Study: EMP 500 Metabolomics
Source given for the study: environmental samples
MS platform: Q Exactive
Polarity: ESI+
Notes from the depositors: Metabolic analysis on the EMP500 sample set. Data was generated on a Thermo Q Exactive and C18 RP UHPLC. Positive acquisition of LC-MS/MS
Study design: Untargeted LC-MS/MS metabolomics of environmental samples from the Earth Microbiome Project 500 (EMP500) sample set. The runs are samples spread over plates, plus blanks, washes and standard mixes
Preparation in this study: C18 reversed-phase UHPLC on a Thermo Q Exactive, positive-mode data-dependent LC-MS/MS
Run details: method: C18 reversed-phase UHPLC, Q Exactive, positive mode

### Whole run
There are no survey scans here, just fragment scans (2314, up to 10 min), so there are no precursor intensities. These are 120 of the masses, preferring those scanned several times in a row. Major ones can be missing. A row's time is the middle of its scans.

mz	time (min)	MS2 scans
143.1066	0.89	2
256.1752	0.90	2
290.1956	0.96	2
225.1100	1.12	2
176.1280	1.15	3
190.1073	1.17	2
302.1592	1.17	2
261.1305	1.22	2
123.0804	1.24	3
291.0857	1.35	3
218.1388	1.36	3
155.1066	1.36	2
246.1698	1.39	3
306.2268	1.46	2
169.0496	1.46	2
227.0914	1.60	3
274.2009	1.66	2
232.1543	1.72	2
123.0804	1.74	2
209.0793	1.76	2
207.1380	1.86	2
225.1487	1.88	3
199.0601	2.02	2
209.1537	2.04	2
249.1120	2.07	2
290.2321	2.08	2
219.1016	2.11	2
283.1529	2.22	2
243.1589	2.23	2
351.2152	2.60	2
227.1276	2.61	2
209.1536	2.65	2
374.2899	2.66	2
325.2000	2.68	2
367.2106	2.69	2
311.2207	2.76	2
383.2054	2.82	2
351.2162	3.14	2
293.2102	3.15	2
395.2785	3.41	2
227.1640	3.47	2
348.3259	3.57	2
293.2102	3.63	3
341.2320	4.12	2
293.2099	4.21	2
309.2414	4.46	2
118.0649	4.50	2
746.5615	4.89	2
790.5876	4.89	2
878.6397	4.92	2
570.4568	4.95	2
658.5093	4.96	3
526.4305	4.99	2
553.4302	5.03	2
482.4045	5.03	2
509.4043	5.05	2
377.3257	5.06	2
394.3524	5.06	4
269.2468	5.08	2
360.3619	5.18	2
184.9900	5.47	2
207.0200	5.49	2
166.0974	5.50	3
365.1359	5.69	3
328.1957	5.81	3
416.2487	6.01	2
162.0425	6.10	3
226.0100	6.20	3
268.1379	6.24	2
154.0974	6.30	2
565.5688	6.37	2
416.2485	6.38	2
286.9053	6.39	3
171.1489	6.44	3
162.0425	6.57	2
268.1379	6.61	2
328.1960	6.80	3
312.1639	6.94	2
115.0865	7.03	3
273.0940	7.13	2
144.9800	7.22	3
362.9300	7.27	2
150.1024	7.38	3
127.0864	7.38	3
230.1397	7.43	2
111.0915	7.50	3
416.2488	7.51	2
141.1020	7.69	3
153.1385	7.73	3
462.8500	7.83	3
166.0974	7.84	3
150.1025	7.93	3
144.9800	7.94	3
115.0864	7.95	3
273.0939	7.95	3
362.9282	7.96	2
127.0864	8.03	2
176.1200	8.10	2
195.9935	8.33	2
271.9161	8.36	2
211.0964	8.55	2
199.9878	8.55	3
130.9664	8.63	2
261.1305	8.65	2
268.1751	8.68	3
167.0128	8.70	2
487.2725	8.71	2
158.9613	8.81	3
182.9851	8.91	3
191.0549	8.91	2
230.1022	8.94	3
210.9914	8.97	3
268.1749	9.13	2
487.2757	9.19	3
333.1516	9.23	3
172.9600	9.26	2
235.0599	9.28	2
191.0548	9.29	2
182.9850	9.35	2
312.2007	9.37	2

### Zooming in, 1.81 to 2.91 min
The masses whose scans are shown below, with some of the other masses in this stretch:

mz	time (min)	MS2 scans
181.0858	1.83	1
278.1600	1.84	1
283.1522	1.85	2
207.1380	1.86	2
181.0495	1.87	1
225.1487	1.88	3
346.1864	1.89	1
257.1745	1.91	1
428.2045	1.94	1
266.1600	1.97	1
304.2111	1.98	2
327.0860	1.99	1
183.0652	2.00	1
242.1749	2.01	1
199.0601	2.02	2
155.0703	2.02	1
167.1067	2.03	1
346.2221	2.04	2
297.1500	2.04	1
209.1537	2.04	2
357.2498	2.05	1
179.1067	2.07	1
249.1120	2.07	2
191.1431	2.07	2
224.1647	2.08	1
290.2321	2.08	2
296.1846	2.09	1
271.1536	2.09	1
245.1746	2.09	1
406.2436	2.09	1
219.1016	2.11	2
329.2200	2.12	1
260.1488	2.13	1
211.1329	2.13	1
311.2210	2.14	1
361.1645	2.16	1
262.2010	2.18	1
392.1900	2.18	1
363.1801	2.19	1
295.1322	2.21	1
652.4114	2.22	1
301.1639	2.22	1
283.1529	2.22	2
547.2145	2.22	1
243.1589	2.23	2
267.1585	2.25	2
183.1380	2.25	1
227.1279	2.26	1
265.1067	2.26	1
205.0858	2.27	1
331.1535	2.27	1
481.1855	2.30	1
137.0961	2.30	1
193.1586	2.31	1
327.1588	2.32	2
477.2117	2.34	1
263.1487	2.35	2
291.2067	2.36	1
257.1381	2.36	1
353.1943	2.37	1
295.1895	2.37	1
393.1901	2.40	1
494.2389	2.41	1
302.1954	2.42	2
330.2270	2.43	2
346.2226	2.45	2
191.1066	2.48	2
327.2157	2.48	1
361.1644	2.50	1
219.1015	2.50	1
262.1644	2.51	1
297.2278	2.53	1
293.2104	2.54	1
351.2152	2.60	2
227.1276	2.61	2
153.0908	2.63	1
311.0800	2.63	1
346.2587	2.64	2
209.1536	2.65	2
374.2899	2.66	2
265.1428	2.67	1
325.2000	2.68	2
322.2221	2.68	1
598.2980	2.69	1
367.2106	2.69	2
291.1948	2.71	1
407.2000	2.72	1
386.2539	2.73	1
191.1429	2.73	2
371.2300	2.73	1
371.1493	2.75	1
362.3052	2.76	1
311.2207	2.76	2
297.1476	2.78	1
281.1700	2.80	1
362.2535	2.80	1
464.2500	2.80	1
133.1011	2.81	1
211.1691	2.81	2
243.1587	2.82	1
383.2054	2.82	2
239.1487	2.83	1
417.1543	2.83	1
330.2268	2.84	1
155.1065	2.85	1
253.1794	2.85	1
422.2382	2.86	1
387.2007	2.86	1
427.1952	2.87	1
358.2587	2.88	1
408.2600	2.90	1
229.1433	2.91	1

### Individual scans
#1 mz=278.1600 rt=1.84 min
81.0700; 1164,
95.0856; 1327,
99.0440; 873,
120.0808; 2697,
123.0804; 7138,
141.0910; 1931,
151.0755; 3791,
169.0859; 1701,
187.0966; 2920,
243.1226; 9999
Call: The ion is C12H24NO6+.
Peak formulas, by exact mass: 243.1226: C12H19O5+; 187.0966: C9H15O4+; 169.0859: C9H13O3+; 151.0755: C9H11O2+; 141.0910: C8H13O2+; 123.0804: C8H11O+; 99.0440: C5H7O2+; 95.0856: C7H11+; 81.0700: C6H9+

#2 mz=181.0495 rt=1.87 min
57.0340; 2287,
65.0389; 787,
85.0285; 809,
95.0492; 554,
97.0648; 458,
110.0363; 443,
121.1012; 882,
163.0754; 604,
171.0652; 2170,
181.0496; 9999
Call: The ion is C9H9O4+.
Peak formulas, by exact mass: 181.0496: precursor; 110.0363: C6H6O2+•; 97.0648: C6H9O+; 95.0492: C6H7O+; 85.0285: C4H5O2+; 65.0389: C5H5+; 57.0340: C3H5O+

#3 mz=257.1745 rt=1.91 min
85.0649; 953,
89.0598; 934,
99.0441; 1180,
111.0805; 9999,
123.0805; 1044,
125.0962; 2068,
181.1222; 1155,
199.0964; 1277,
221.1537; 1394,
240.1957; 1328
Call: The ion is C14H25O4+.
Peak formulas, by exact mass: 221.1537: C14H21O2+; 199.0964: C10H15O4+; 181.1222: C11H17O2+; 125.0962: C8H13O+; 123.0805: C8H11O+; 111.0805: C7H11O+; 99.0441: C5H7O2+; 85.0649: C5H9O+

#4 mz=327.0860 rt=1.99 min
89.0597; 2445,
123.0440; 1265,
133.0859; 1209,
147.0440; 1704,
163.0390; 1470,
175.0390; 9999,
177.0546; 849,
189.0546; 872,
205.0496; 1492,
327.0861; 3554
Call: The ion is C18H15O6+.
Peak formulas, by exact mass: 327.0861: precursor; 205.0496: C11H9O4+; 189.0546: C11H9O3+; 177.0546: C10H9O3+; 175.0390: C10H7O3+; 163.0390: C9H7O3+; 147.0440: C9H7O2+; 123.0440: C7H7O2+

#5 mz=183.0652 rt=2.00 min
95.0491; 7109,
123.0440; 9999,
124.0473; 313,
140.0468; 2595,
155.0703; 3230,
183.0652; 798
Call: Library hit: Syringaldehyde; C9H10O4; [M+H]+; COc1cc(C=O)cc(OC)c1O. A positional isomer or stereoisomer could give the same spectrum.
Peak formulas, by exact mass: 183.0652: precursor; 155.0703: C8H11O3+; 140.0468: C7H8O3+•; 123.0440: C7H7O2+; 95.0491: C6H7O+

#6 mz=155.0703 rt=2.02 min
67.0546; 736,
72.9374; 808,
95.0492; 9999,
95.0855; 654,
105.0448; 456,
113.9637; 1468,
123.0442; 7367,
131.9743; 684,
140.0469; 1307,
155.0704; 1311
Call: The ion is C8H11O3+. Possibly formed in the source.
Peak formulas, by exact mass: 155.0704: precursor; 140.0469: C7H8O3+•; 123.0442: C7H7O2+; 95.0492: C6H7O+; 67.0546: C5H7+

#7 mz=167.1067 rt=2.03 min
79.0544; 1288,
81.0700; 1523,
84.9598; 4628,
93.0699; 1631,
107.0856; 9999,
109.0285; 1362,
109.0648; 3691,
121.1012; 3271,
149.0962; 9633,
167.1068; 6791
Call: The ion is C10H15O2+.
Peak formulas, by exact mass: 167.1068: precursor; 149.0962: C10H13O+; 121.1012: C9H13+; 109.0648: C7H9O+; 109.0285: C6H5O2+; 107.0856: C8H11+; 93.0699: C7H9+; 81.0700: C6H9+; 79.0544: C6H7+

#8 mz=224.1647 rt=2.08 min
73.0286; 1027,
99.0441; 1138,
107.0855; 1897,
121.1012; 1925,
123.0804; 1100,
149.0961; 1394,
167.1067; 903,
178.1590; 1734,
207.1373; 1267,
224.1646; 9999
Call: The ion is C13H22NO2+.
Peak formulas, by exact mass: 224.1646: precursor; 207.1373: C13H19O2+; 178.1590: C12H20N+; 167.1067: C10H15O2+; 149.0961: C10H13O+; 123.0804: C8H11O+; 121.1012: C9H13+; 107.0855: C8H11+; 99.0441: C5H7O2+; 73.0286: C3H5O2+

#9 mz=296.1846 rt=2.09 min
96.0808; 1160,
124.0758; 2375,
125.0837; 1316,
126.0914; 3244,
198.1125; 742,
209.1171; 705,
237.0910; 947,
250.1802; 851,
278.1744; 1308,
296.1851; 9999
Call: The ion is C16H26NO4+.
Peak formulas, by exact mass: 296.1851: precursor; 278.1744: C16H24NO3+; 250.1802: C15H24NO2+; 209.1171: C12H17O3+; 198.1125: C10H16NO3+; 126.0914: C7H12NO+; 124.0758: C7H10NO+; 96.0808: C6H10N+

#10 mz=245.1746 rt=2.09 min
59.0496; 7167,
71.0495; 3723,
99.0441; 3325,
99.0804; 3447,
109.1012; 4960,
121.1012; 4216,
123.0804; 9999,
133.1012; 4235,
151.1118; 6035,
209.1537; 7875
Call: Ion C13H25O4+, likely [M+H]+ of C13H24O4; structure open.
Peak formulas, by exact mass: 209.1537: C13H21O2+; 151.1118: C10H15O+; 133.1012: C10H13+; 123.0804: C8H11O+; 121.1012: C9H13+; 109.1012: C8H13+; 99.0804: C6H11O+; 99.0441: C5H7O2+; 71.0495: C4H7O+; 59.0496: C3H7O+

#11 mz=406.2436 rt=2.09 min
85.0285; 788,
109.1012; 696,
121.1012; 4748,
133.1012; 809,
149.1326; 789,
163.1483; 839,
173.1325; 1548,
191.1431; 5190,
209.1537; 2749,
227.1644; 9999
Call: Ion C19H36NO8+, likely [M+NH4]+ of C19H32O8; structure open.
Peak formulas, by exact mass: 227.1644: C13H23O3+; 209.1537: C13H21O2+; 191.1431: C13H19O+; 173.1325: C13H17+; 163.1483: C12H19+; 149.1326: C11H17+; 133.1012: C10H13+; 121.1012: C9H13+; 109.1012: C8H13+; 85.0285: C4H5O2+

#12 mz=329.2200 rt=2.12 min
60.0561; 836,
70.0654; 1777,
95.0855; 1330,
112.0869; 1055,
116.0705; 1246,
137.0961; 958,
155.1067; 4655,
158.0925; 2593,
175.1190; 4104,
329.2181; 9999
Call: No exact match. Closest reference: a known compound, CCCC=CC(=O)NC(CCCNC(=N)N)C(=O)O ([M+H]+ 271.1765), shifted by +58.0419 (+C3H6O). (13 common, 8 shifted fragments) Ion C15H29N4O4+, neutral C15H28N4O4. Treat the relationship as a lead only.
Peak formulas, by exact mass: 329.2181: precursor; 175.1190: C6H15N4O2+; 158.0925: C6H12N3O2+; 155.1067: C9H15O2+; 137.0961: C9H13O+; 116.0705: C5H10NO2+; 112.0869: C5H10N3+; 70.0654: C4H8N+

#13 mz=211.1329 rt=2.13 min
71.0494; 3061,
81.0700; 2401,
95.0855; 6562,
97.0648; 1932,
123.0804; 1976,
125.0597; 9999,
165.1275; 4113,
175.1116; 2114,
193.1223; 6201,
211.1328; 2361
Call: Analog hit: 2-(6-hydroxy-6-methyloctyl)-2H-furan-5-one | CCC(C)(O)CCCCCC1C=CC(=O)O1 | [M+H-H2O]+ | delta +1.9793 | +O -CH2. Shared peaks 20, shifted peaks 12. Ion formula C12H19O3+. Treat the relationship as a lead only.
Peak formulas, by exact mass: 211.1328: precursor; 193.1223: C12H17O2+; 175.1116: C12H15O+; 165.1275: C11H17O+; 125.0597: C7H9O2+; 123.0804: C8H11O+; 97.0648: C6H9O+; 95.0855: C7H11+; 81.0700: C6H9+; 71.0494: C4H7O+

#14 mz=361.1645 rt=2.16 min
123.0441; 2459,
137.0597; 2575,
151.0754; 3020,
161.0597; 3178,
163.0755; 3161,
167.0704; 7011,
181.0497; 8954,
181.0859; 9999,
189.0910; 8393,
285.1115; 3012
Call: The ion is C20H25O6+.
Peak formulas, by exact mass: 285.1115: C17H17O4+; 189.0910: C12H13O2+; 181.0859: C10H13O3+; 181.0497: C9H9O4+; 167.0704: C9H11O3+; 163.0755: C10H11O2+; 161.0597: C10H9O2+; 151.0754: C9H11O2+; 137.0597: C8H9O2+; 123.0441: C7H7O2+

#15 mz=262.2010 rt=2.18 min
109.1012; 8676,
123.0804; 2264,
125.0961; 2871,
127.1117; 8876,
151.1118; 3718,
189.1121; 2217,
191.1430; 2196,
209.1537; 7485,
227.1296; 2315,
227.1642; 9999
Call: Ion C13H28NO4+, likely [M+NH4]+ of C13H24O4; structure open.
Peak formulas, by exact mass: 227.1642: C13H23O3+; 209.1537: C13H21O2+; 191.1430: C13H19O+; 189.1121: C9H17O4+; 151.1118: C10H15O+; 127.1117: C8H15O+; 125.0961: C8H13O+; 123.0804: C8H11O+; 109.1012: C8H13+
Candidates for C13H24O4 [M+NH4]+, with the chance of each: CC(=O)CCC(O)C1(C)CCC(C(C)(C)O)O1 11%; something else 89%

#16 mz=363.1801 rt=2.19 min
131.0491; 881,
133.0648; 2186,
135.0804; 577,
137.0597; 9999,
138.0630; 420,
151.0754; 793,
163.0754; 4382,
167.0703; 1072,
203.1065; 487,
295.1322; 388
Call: Tentative: Secoisolariciresinol (C20H26O6, [M+H]+), COc1cc(CC(CO)C(CO)Cc2ccc(O)c(OC)c2)ccc1O, or a close isomer.
Peak formulas, by exact mass: 203.1065: C13H15O2+; 163.0754: C10H11O2+; 151.0754: C9H11O2+; 137.0597: C8H9O2+; 135.0804: C9H11O+; 133.0648: C9H9O+; 131.0491: C9H7O+

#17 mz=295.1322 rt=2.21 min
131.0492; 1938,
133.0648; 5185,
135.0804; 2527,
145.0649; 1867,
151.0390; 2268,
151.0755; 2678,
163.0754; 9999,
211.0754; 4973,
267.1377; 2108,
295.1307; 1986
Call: The ion is C19H19O3+.
Peak formulas, by exact mass: 295.1307: precursor; 267.1377: C18H19O2+; 211.0754: C14H11O2+; 163.0754: C10H11O2+; 151.0755: C9H11O2+; 151.0390: C8H7O3+; 145.0649: C10H9O+; 135.0804: C9H11O+; 133.0648: C9H9O+; 131.0492: C9H7O+

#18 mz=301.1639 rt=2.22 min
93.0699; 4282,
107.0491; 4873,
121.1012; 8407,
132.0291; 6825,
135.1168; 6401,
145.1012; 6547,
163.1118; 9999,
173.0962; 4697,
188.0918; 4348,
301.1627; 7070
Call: The ion is C15H25O6+.
Peak formulas, by exact mass: 301.1627: precursor; 173.0962: C12H13O+; 163.1118: C11H15O+; 145.1012: C11H13+; 135.1168: C10H15+; 121.1012: C9H13+; 107.0491: C7H7O+; 93.0699: C7H9+

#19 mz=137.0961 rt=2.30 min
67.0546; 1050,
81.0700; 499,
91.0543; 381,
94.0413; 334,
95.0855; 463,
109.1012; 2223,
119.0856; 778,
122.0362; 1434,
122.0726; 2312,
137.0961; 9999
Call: Ion C9H13O+, likely [M+H]+ of C9H12O; structure open.
Peak formulas, by exact mass: 137.0961: precursor; 122.0726: C8H10O+•; 119.0856: C9H11+; 109.1012: C8H13+; 95.0855: C7H11+; 94.0413: C6H6O+•; 91.0543: C7H7+; 81.0700: C6H9+; 67.0546: C5H7+
Candidates for C9H12O [M+H]+, with the chance of each: 2,4,4-trimethylcyclohexa-2,5-dien-1-one, CC1=CC(C)(C)C=CC1=O 22%; 2,3,6-Trimethylphenol, Cc1ccc(C)c(O)c1C 15%; 2,3,5-trimethylphenol, Cc1cc(C)c(C)c(O)c1 9%; 2,3,4-trimethylcyclohexa-2,5-dien-1-one, CC1=C(C)C(C)C=CC1=O 6%; 3,4,5-trimethylphenol, Cc1cc(O)cc(C)c1C 6%; something else 42%

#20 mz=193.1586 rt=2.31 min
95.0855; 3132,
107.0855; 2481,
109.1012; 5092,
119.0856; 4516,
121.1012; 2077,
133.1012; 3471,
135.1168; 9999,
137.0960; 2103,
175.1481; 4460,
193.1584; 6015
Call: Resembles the [M+H-2H2O]+ spectrum of 12-Hydroxy lauric acid (O=C(O)CCCCCCCCCCCO, m/z 181.1587); the precursor differs by +C. 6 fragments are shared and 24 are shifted. That gives C13H21O+. Treat the relationship as a lead only.
Peak formulas, by exact mass: 193.1584: precursor; 175.1481: C13H19+; 137.0960: C9H13O+; 135.1168: C10H15+; 133.1012: C10H13+; 121.1012: C9H13+; 119.0856: C9H11+; 109.1012: C8H13+; 107.0855: C8H11+; 95.0855: C7H11+

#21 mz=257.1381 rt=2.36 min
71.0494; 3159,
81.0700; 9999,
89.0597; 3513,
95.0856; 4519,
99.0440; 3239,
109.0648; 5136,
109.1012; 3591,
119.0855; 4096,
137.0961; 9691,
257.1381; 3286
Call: Ion C13H21O5+, likely [M+H]+ of C13H20O5; structure open.
Peak formulas, by exact mass: 257.1381: precursor; 137.0961: C9H13O+; 119.0855: C9H11+; 109.1012: C8H13+; 109.0648: C7H9O+; 99.0440: C5H7O2+; 95.0856: C7H11+; 89.0597: C4H9O2+; 81.0700: C6H9+; 71.0494: C4H7O+
Candidates for C13H20O5 [M+H]+, with the chance of each: CC1CC(C)(C2OC(=O)C(C)C(O)C2C)OC1=O 11%; something else 89%

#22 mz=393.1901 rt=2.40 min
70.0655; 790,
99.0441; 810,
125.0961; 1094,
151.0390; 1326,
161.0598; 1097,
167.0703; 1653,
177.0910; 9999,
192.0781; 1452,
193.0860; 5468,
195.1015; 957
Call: Ion C21H29O7+, likely [M+H]+ of C21H28O7; structure open.
Peak formulas, by exact mass: 195.1015: C11H15O3+; 193.0860: C11H13O3+; 192.0781: C11H12O3+•; 177.0910: C11H13O2+; 167.0703: C9H11O3+; 161.0598: C10H9O2+; 151.0390: C8H7O3+; 125.0961: C8H13O+; 99.0441: C5H7O2+

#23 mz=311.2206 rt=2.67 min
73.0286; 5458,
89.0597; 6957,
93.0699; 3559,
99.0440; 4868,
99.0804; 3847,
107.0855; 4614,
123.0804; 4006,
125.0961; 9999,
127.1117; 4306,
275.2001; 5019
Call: Mass differences fit 2 H2O to 275.2001. Small ions: 107.0855 C8H11+, 93.0699 C7H9+, 89.0597 C4H9O2+, 73.0286 C3H5O2+.

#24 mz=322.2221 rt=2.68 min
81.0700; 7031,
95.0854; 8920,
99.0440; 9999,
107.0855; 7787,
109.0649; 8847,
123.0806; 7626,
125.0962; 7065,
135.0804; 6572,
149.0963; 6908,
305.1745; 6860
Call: Best ion formula, uncertain: C15H32NO6+.
Peak formulas, by exact mass: 149.0963: C10H13O+; 135.0804: C9H11O+; 125.0962: C8H13O+; 123.0806: C8H11O+; 109.0649: C7H9O+; 107.0855: C8H11+; 99.0440: C5H7O2+; 95.0854: C7H11+; 81.0700: C6H9+

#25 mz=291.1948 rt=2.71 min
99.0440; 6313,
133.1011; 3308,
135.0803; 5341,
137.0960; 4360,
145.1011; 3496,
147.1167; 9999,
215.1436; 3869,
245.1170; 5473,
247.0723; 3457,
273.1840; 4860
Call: Ion C18H27O3+, likely [M+H]+ of C18H26O3; structure open.
Peak formulas, by exact mass: 273.1840: C18H25O2+; 215.1436: C15H19O+; 147.1167: C11H15+; 145.1011: C11H13+; 137.0960: C9H13O+; 135.0803: C9H11O+; 133.1011: C10H13+; 99.0440: C5H7O2+

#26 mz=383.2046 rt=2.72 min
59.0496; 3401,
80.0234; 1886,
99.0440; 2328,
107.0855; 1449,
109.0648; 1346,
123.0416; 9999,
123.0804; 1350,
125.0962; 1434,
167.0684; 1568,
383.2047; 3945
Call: Best ion formula, uncertain: C20H31O7+. Another ion of the same compound would help confirm this.
Peak formulas, by exact mass: 383.2047: precursor; 125.0962: C8H13O+; 123.0804: C8H11O+; 109.0648: C7H9O+; 107.0855: C8H11+; 99.0440: C5H7O2+; 59.0496: C3H7O+

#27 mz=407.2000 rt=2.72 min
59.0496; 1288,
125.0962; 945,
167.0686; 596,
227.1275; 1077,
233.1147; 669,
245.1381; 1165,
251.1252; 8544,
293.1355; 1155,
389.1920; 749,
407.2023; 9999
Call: Small ions: 59.0496 C3H7O+. Formula candidates: C17H31N2O9+, score 0.14.

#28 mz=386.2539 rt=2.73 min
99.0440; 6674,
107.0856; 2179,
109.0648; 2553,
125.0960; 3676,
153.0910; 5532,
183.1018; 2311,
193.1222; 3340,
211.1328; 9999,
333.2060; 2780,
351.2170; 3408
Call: Best ion formula, uncertain: C20H36NO6+. A better scan would help confirm this.
Peak formulas, by exact mass: 351.2170: C20H31O5+; 333.2060: C20H29O4+; 211.1328: C12H19O3+; 193.1222: C12H17O2+; 183.1018: C10H15O3+; 153.0910: C9H13O2+; 125.0960: C8H13O+; 109.0648: C7H9O+; 107.0856: C8H11+; 99.0440: C5H7O2+

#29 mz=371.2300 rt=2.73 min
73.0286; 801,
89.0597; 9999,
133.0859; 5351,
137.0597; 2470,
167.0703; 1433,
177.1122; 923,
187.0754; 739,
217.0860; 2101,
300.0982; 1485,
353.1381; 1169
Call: Small ions: 89.0597 C4H9O2+, 73.0286 C3H5O2+.

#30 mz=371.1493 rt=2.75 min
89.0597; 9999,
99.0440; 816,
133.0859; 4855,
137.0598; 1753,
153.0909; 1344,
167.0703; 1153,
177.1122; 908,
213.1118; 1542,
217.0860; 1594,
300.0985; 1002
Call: Ion C21H23O6+, likely [M+H]+ of C21H22O6; structure open.
Peak formulas, by exact mass: 300.0985: C17H16O5+•; 217.0860: C13H13O3+; 213.1118: C11H17O4+; 167.0703: C9H11O3+; 153.0909: C9H13O2+; 137.0598: C8H9O2+; 99.0440: C5H7O2+

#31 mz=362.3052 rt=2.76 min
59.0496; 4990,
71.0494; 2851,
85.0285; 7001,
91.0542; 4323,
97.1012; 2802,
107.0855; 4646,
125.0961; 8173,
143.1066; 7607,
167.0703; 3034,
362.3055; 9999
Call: Best ion formula, uncertain: C23H40NO2+.
Peak formulas, by exact mass: 362.3055: precursor; 143.1066: C8H15O2+; 125.0961: C8H13O+; 107.0855: C8H11+; 97.1012: C7H13+; 91.0542: C7H7+; 85.0285: C4H5O2+; 71.0494: C4H7O+; 59.0496: C3H7O+

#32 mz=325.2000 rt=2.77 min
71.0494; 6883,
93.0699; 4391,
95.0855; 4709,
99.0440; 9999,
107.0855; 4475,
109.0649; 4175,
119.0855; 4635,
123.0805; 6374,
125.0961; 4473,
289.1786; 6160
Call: Mass differences fit 2 H2O to 289.1786. Small ions: 119.0855 C9H11+, 107.0855 C8H11+, 95.0855 C7H11+, 93.0699 C7H9+, 71.0494 C4H7O+.

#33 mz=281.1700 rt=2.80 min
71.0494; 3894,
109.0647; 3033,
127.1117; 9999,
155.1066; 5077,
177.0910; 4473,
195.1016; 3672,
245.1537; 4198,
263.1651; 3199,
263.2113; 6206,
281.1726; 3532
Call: Small ions: 71.0494 C4H7O+.

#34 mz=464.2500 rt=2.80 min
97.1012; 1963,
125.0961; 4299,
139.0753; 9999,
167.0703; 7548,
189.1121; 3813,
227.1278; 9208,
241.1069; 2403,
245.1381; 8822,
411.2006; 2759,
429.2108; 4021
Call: Best ion formula, uncertain: C21H38NO10+.
Peak formulas, by exact mass: 429.2108: C21H33O9+; 411.2006: C21H31O8+; 245.1381: C12H21O5+; 241.1069: C12H17O5+; 227.1278: C12H19O4+; 189.1121: C9H17O4+; 167.0703: C9H11O3+; 139.0753: C8H11O2+; 125.0961: C8H13O+; 97.1012: C7H13+

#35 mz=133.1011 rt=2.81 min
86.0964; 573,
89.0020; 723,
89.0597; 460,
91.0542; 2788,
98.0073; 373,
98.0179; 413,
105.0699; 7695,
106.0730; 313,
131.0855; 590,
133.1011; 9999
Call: Ion C10H13+, likely [M+H-H2O]+ of C10H14O; structure open. A better scan would help confirm this.
Peak formulas, by exact mass: 133.1011: precursor; 105.0699: C8H9+; 91.0542: C7H7+

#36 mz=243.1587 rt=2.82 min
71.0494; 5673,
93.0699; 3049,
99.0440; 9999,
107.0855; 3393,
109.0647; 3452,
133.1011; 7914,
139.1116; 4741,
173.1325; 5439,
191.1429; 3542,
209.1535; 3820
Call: Ion C13H23O4+, likely [M+H]+ of C13H22O4; structure open.
Peak formulas, by exact mass: 139.1116: C9H15O+; 133.1011: C10H13+; 109.0647: C7H9O+; 107.0855: C8H11+; 99.0440: C5H7O2+; 93.0699: C7H9+; 71.0494: C4H7O+

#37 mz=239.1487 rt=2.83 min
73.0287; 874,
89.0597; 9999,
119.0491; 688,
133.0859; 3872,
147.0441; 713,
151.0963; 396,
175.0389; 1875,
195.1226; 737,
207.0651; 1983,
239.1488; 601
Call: [M+H]+ of C10H22O6, probably pentaethylene glycol, OCCOCCOCCOCCOCCO.
Peak formulas, by exact mass: 239.1488: precursor; 195.1226: C8H19O5+; 133.0859: C6H13O3+ (*CCOCCOCCO); 119.0491: C8H7O+; 89.0597: C4H9O2+ (*CCOCCO); 73.0287: C3H5O2+
Candidates for C10H22O6 [M+H]+, with the chance of each: pentaethylene glycol, OCCOCCOCCOCCOCCO 76%; something else 24%

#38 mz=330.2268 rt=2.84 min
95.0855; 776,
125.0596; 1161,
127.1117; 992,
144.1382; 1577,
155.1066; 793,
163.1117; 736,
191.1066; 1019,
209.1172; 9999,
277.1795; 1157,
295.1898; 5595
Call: Ion C17H32NO5+, likely [M+NH4]+ of C17H28O5; structure open. Some main peaks are unassigned, so the spectrum may be mixed.

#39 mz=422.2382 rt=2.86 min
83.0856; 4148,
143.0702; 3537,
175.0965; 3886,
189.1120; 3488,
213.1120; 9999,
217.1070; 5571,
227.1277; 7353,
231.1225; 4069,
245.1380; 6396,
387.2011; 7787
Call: Best ion formula, uncertain: C19H36NO9+.
Peak formulas, by exact mass: 387.2011: C19H31O8+; 245.1380: C12H21O5+; 231.1225: C11H19O5+; 227.1277: C12H19O4+; 217.1070: C10H17O5+; 213.1120: C11H17O4+; 189.1120: C9H17O4+; 175.0965: C8H15O4+; 143.0702: C7H11O3+; 83.0856: C6H11+

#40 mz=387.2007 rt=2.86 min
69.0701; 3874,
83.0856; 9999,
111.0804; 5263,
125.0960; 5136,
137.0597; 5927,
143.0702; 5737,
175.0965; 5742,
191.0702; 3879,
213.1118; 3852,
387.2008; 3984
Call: Ion C19H31O8+, likely [M+H]+ of C19H30O8; structure open.
Peak formulas, by exact mass: 387.2008: precursor; 213.1118: C11H17O4+; 191.0702: C11H11O3+; 175.0965: C8H15O4+; 143.0702: C7H11O3+; 137.0597: C8H9O2+; 125.0960: C8H13O+; 111.0804: C7H11O+; 83.0856: C6H11+; 69.0701: C5H9+

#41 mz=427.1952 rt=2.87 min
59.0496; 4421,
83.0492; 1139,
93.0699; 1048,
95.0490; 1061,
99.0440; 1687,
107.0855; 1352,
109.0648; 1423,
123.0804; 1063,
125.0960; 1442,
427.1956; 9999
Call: Best ion formula, uncertain: C19H32NaO9+.
Peak formulas, by exact mass: 427.1956: precursor; 125.0960: C8H13O+; 123.0804: C8H11O+; 109.0648: C7H9O+; 107.0855: C8H11+; 99.0440: C5H7O2+; 95.0490: C6H7O+; 93.0699: C7H9+; 83.0492: C5H7O+; 59.0496: C3H7O+

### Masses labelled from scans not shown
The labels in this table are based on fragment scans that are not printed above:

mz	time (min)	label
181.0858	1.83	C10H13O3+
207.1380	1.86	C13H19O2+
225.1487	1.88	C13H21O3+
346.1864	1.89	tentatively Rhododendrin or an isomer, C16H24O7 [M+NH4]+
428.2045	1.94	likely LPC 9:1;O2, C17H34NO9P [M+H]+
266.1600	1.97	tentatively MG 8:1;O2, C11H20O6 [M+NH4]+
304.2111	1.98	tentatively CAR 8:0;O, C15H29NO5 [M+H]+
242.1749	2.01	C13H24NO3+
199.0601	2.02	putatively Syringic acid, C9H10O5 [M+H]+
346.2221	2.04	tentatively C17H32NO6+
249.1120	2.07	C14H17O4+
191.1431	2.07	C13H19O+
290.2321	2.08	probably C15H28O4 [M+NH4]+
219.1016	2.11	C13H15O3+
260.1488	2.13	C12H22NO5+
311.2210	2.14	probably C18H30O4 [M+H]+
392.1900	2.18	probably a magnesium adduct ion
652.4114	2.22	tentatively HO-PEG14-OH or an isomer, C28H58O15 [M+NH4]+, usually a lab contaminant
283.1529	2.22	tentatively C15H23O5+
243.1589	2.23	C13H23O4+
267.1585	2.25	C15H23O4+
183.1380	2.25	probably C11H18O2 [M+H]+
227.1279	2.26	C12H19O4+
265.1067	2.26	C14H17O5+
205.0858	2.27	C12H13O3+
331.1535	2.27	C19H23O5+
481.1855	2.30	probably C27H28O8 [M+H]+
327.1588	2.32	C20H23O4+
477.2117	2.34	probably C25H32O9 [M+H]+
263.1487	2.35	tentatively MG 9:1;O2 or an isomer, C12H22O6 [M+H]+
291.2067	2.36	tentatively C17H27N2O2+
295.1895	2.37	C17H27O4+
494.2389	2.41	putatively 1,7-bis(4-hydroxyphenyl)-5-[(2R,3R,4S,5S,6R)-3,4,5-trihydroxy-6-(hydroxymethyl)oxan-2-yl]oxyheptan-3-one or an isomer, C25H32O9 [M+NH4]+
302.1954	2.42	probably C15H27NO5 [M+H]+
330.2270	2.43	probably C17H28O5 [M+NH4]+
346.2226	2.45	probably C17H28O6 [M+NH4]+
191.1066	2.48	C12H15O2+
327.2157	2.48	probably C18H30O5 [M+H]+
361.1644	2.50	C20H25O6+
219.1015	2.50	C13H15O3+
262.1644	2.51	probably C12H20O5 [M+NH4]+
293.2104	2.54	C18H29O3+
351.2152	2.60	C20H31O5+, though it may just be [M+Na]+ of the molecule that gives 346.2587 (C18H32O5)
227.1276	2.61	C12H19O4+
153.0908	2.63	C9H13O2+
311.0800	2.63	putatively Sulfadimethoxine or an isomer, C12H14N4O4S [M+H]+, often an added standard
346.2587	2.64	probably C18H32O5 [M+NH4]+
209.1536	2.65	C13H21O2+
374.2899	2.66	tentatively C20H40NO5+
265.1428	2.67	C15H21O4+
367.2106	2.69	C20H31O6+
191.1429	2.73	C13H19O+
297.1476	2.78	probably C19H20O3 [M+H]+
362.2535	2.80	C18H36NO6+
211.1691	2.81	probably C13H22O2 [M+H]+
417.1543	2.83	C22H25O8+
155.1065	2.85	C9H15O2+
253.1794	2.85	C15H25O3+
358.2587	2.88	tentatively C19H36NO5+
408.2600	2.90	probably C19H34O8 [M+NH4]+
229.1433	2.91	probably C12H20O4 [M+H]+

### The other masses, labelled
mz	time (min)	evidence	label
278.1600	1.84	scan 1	C12H24NO6+
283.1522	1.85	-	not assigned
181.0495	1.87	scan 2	C9H9O4+
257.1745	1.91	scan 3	C14H25O4+
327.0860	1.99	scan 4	C18H15O6+
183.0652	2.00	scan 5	putatively Syringaldehyde, C9H10O4 [M+H]+
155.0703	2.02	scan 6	C8H11O3+
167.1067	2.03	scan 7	C10H15O2+
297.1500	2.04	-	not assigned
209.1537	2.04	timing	probably [M+H-2H2O]+ of the molecule that gives 245.1746 (C13H24O4)
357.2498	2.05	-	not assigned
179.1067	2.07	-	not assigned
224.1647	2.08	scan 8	C13H22NO2+
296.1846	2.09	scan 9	C16H26NO4+
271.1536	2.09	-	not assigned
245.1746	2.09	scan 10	probably C13H24O4 [M+H]+
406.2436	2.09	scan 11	probably C19H32O8 [M+NH4]+
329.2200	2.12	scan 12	probably C15H28N4O4 [M+H]+
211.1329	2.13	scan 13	C12H19O3+
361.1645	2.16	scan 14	C20H25O6+
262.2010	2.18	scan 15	probably C13H24O4 [M+NH4]+
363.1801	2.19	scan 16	tentatively Secoisolariciresinol or an isomer, C20H26O6 [M+H]+
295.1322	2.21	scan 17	C19H19O3+
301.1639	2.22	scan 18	C15H25O6+
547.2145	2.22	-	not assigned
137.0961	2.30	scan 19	probably C9H12O [M+H]+
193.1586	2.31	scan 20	C13H21O+
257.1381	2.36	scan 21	probably C13H20O5 [M+H]+
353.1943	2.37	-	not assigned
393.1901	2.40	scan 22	probably C21H28O7 [M+H]+
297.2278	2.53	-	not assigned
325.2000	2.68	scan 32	not assigned
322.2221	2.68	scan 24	tentatively C15H32NO6+
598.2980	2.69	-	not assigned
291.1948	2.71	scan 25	probably C18H26O3 [M+H]+
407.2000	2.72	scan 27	not assigned
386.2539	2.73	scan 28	tentatively C20H36NO6+
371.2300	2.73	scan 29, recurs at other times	not assigned (perhaps background, or a peak's tail)
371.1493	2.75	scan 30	probably C21H22O6 [M+H]+
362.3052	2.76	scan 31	tentatively C23H40NO2+
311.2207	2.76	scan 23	not assigned
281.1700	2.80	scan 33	not assigned
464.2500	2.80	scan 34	tentatively C21H38NO10+
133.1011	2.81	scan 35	probably C10H14O [M+H-H2O]+
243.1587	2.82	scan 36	probably C13H22O4 [M+H]+
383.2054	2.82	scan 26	tentatively C20H31O7+
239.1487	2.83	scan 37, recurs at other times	likely pentaethylene glycol, C10H22O6 [M+H]+, usually a lab contaminant (perhaps background, or a peak's tail)
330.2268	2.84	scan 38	probably C17H28O5 [M+NH4]+ (the spectrum may be mixed)
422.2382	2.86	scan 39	tentatively C19H36NO9+
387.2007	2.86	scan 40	probably C19H30O8 [M+H]+
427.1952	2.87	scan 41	tentatively C19H32NaO9+

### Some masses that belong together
- At 2.09 min, 2 masses probably come from one molecule, C13H24O4: 245.1746 [M+H]+ and 209.1537 [M+H-2H2O]+.